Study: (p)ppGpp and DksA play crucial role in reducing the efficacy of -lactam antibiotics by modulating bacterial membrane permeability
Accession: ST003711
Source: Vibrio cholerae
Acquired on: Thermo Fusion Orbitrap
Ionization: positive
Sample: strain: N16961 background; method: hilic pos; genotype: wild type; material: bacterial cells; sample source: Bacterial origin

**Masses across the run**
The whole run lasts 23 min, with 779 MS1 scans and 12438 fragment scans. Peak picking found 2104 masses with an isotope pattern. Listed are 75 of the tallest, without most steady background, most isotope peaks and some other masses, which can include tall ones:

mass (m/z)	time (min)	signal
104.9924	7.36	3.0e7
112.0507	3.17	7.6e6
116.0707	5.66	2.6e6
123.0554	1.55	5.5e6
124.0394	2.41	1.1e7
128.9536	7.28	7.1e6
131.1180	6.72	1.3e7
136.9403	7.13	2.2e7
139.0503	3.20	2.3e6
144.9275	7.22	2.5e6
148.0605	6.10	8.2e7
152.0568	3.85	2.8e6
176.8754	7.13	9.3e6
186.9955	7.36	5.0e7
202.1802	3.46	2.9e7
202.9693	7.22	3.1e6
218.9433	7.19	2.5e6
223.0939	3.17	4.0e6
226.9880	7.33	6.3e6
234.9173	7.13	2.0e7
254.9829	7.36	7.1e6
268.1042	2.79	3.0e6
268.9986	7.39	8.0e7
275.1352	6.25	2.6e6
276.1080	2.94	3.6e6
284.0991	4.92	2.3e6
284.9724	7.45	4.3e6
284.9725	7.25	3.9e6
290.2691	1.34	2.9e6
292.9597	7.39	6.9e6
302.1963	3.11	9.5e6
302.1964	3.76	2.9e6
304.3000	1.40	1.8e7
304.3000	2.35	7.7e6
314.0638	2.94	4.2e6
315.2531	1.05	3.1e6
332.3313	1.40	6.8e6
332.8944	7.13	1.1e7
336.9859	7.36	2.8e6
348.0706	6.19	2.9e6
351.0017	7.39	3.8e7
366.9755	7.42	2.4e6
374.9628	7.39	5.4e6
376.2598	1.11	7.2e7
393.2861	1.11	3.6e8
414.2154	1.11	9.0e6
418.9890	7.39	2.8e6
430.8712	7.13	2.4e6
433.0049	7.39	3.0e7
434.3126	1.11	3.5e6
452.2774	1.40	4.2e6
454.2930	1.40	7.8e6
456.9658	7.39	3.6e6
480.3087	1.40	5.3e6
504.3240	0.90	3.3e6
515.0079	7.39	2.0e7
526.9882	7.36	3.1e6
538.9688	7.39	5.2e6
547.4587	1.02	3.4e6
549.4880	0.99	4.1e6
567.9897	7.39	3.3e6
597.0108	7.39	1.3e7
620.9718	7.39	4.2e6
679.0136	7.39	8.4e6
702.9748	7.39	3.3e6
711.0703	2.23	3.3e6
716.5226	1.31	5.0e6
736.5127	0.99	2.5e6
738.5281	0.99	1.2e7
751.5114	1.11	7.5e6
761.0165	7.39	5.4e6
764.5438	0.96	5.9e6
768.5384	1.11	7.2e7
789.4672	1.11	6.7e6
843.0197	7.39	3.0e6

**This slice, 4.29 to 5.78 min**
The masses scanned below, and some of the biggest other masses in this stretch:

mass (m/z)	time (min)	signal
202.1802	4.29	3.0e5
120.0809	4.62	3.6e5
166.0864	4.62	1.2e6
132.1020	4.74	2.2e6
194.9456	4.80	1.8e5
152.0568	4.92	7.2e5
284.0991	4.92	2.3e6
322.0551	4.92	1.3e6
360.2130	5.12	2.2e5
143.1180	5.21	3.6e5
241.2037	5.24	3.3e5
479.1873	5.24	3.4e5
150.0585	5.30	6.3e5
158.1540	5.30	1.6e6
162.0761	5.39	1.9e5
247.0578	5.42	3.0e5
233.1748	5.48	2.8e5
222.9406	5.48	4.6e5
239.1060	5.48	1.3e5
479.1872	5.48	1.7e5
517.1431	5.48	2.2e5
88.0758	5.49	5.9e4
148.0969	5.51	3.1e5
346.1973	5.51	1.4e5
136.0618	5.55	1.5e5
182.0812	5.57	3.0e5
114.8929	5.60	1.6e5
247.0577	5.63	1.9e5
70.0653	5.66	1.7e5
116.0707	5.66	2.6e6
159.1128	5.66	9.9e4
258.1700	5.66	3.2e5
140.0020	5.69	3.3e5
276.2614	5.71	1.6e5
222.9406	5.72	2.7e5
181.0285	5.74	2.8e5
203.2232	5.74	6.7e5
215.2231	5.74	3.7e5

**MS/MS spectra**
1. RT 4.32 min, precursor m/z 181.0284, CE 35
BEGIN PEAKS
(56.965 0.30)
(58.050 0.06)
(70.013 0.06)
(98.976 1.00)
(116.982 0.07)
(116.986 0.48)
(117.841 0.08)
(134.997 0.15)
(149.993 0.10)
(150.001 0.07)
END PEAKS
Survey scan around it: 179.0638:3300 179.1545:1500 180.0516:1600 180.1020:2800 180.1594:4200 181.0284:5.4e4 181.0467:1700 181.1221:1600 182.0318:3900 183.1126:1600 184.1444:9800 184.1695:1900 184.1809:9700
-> Likely inorganic or metal-containing ion. Estimated probability 0.80.

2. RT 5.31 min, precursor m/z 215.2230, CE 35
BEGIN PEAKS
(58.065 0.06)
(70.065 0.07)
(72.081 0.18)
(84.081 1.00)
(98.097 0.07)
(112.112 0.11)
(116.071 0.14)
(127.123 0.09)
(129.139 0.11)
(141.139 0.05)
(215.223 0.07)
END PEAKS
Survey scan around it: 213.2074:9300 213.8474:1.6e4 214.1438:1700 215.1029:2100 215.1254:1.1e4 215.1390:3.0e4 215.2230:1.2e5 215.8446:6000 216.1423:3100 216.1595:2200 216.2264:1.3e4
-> Likely formula C11H26N4 ([M+H]+, ion C11H27N4+). Estimated probability 0.97.
Possible structures for C11H26N4 [M+H]+ (probability): 23% C=NCCCNCCCCNCCCN; 6% 1,4,8,12-tetrazacyclopentadecane, C1CNCCCNCCNCCCNC1; 4% 1,4,7,11-tetrazacyclopentadecane, C1CCNCCNCCNCCCNC1; 67% other

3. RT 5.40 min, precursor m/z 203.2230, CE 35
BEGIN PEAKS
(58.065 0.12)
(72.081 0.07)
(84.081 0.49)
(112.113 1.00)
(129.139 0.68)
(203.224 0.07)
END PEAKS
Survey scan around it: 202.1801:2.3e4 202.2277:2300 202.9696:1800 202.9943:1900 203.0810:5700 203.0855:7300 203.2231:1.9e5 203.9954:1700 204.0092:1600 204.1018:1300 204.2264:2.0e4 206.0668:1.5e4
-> Spermine, C10H26N4, [M+H]+, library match (level 2). SMILES NCCCNCCCCNCCCN

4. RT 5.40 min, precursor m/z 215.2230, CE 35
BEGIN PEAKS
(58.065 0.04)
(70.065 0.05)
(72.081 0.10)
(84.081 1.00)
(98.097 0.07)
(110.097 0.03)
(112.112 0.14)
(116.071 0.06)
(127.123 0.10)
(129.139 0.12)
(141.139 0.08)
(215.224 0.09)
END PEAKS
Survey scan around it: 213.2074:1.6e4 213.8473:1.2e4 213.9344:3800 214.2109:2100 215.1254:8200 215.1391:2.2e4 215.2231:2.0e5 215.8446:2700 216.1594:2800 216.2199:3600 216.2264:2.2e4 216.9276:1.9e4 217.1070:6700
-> Likely formula C11H26N4 ([M+H]+, ion C11H27N4+). Estimated probability 0.98. Class: Organonitrogen compounds.
Possible structures for C11H26N4 [M+H]+ (probability): 23% C=NCCCNCCCCNCCCN; 6% 1,4,8,12-tetrazacyclopentadecane, C1CNCCCNCCNCCCNC1; 4% 1,4,7,11-tetrazacyclopentadecane, C1CCNCCNCCNCCCNC1; 67% other

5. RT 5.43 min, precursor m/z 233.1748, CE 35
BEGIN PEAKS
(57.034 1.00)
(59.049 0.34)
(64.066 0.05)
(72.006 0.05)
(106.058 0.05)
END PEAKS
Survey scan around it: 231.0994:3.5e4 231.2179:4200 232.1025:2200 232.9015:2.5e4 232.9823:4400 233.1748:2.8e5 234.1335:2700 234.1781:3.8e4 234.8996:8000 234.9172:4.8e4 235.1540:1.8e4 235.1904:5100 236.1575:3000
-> Assigned ions: 59.049 C3H7O+, 57.034 C3H5O+. The ion is C12H25O4+. Estimated probability 0.97.
Possible structures (probability): 6% Tetrapropylene glycol, CC(O)COC(C)COC(C)COC(C)CO as [M+H-H2O]+; 6% CC=COCC(C)OCC(C)OCC(C)O as [M+H]+; 5% 3-[3-(3-prop-2-enoxypropoxy)propoxy]propan-1-ol, C=CCOCCCOCCCOCCCO as [M+H]+; 4% CC=COC(C)COCC(C)OCC(C)O as [M+H]+ (in silico); 79% other

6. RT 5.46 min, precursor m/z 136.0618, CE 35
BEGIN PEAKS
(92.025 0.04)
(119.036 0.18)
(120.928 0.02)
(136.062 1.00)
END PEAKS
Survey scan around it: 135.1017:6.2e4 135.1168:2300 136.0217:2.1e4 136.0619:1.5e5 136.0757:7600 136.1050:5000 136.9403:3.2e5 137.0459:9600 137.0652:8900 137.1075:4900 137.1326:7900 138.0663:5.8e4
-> Assigned product ions: 119.036 C5H3N4+, 92.025 C4H2N3+. The ion is C5H6N5+. Estimated probability 1.00.

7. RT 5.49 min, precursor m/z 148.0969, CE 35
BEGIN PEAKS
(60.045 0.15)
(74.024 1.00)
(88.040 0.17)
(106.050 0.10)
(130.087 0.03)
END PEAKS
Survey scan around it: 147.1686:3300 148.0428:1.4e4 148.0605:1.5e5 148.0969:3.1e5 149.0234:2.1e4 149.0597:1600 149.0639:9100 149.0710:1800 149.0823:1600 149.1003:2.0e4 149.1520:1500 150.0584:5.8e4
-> Assigned product ions: 106.050 C3H8NO3+, 88.040 C3H6NO2+, 74.024 C2H4NO2+, 60.045 C2H6NO+. The ion is C6H14NO3+. Estimated probability 1.00.

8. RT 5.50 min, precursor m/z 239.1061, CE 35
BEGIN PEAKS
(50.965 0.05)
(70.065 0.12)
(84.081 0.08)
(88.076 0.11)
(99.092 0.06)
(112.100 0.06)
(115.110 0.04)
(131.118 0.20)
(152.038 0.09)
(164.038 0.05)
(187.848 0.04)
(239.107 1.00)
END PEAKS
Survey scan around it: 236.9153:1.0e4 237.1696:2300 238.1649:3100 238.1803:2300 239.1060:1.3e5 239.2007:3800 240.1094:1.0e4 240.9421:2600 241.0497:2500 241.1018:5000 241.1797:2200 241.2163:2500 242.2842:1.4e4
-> Level 3: C8H18N2O4S | [M+H]+ | 4-(2-Hydroxyethyl)-1-piperazineethanesulfonic acid or isomer | O=S(=O)(O)CCN1CCN(CCO)CC1

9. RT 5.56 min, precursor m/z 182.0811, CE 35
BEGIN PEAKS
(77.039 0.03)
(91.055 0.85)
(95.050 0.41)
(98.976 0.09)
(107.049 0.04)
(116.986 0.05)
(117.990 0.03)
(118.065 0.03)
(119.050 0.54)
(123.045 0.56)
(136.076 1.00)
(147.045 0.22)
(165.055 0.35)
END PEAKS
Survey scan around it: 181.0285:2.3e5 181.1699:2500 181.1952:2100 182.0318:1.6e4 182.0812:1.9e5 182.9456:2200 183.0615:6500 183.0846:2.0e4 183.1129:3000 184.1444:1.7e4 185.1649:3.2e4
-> Neutral losses: CH2O2 (formic acid (or H2O + CO)) to 136.076. Diagnostic: 136.076 tyrosine immonium, 91.055 benzyl/tropylium. Neutral formula C9H11NO3 ([M+H]+); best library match Tyrosine, SMILES NC(Cc1ccc(O)cc1)C(=O)O.

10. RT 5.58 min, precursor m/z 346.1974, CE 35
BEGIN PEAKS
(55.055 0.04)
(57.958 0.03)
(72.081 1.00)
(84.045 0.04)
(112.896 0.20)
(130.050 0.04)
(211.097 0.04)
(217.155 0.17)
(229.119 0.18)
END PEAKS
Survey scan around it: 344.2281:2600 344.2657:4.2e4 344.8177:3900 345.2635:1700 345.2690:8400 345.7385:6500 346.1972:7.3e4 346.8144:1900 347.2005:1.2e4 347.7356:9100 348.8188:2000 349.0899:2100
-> Neutral losses: C5H7NO3 to 217.155. Tentatively Val-Glu-Val, CC(C)C(N)C(=O)NC(CCC(=O)O)C(=O)NC(C(=O)O)C(C)C or a related isomer (C15H27N3O6, [M+H]+). Estimated probability 0.50. Class: Carboxylic acids and derivatives.

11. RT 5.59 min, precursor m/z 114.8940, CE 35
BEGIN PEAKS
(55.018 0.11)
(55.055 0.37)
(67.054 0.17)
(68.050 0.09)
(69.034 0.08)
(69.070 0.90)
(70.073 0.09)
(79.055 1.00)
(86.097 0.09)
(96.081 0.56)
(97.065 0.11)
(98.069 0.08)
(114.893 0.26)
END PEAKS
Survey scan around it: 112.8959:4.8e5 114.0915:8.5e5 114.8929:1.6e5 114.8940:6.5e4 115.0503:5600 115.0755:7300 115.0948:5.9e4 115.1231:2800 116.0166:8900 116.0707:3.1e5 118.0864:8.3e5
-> No annotation.

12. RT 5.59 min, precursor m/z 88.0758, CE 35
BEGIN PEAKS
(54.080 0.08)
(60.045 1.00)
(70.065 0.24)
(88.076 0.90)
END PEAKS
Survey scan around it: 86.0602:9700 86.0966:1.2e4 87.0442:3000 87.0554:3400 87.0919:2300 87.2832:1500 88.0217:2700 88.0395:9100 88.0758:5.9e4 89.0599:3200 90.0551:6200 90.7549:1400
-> Neutral losses: H2O to 70.065, C2H4 to 60.045. Likely formula C4H9NO ([M+H]+, ion C4H10NO+). Estimated probability 0.84.

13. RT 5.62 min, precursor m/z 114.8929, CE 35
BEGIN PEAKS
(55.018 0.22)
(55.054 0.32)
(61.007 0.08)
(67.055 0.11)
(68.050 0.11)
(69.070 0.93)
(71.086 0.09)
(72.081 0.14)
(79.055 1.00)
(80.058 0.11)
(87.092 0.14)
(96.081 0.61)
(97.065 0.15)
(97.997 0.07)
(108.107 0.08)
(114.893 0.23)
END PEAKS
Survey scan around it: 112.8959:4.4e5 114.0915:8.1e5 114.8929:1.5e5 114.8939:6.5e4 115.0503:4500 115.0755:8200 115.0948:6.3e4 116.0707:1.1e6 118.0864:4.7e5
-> No confident match or formula. The spectrum may be mixed.

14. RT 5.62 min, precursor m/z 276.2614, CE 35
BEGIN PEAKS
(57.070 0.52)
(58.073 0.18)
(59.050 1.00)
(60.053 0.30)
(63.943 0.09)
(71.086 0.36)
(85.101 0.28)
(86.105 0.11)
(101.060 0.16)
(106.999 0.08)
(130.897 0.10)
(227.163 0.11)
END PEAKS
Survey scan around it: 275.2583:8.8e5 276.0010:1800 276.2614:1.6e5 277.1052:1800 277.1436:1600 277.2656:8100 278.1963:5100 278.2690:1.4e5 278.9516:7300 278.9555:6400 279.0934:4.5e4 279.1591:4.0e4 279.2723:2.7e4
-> Likely formula C16H34O3 ([M+H]+, ion C16H35O3+). The selected precursor is its M+1 isotope peak. Estimated probability 0.91.

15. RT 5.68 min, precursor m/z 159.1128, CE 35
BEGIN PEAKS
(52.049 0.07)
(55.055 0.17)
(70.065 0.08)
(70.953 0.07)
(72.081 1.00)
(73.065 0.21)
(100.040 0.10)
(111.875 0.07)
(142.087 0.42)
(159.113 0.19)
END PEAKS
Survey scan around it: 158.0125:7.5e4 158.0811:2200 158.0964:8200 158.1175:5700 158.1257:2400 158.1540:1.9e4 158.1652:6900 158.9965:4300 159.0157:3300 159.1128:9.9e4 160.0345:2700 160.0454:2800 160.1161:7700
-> Likely formula C7H14N2O2 ([M+H]+, ion C7H15N2O2+). Estimated probability 0.95.

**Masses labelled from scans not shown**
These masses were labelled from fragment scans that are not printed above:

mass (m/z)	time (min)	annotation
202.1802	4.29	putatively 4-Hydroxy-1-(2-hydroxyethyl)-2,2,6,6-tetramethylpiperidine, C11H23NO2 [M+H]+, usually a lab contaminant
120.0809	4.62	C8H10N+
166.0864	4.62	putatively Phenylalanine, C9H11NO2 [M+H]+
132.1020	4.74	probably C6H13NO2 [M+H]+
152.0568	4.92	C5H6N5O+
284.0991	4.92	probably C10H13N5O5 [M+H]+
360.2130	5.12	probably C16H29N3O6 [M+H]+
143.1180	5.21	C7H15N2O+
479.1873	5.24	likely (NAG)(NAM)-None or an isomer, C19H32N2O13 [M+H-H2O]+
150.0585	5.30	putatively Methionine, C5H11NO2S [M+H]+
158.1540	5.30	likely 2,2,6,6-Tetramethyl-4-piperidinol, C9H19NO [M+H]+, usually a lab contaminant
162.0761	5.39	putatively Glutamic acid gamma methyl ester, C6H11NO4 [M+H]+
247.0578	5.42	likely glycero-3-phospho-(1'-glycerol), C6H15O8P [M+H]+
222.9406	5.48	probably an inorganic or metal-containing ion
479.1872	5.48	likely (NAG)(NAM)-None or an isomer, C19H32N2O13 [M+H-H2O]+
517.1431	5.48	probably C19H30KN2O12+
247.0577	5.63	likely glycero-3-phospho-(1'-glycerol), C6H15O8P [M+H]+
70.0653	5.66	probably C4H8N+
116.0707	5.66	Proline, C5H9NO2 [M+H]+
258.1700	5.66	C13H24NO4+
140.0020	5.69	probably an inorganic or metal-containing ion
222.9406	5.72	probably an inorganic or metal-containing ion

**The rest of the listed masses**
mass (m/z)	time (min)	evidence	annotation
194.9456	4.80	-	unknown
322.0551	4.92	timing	probably [M+K]+ of the molecule that gives 284.0991 (C10H13N5O5)
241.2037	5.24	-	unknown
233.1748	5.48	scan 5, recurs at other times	C12H25O4+ (perhaps background, or a peak's tail)
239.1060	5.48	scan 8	tentatively 4-(2-Hydroxyethyl)-1-piperazineethanesulfonic acid or an isomer, C8H18N2O4S [M+H]+, usually a lab contaminant
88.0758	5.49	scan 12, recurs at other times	probably C4H9NO [M+H]+ (perhaps background, or a peak's tail)
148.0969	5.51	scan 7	C6H14NO3+
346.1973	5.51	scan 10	tentatively Val-Glu-Val or an isomer, C15H27N3O6 [M+H]+
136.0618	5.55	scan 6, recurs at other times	C5H6N5+ (perhaps background, or a peak's tail)
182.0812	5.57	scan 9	putatively Tyrosine, C9H11NO3 [M+H]+
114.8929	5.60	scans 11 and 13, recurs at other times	unknown (perhaps background, or a peak's tail)
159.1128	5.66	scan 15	probably C7H14N2O2 [M+H]+
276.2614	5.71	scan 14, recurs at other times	perhaps an isotope peak of C16H35O3+ (perhaps background, or a peak's tail)
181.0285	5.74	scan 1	probably an inorganic or metal-containing ion
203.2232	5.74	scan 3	putatively Spermine, C10H26N4 [M+H]+
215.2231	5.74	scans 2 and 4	probably C11H26N4 [M+H]+

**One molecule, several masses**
- At 4.92 min, 2 masses probably come from one molecule, C10H13N5O5: 284.0991 [M+H]+ and 322.0551 [M+K]+.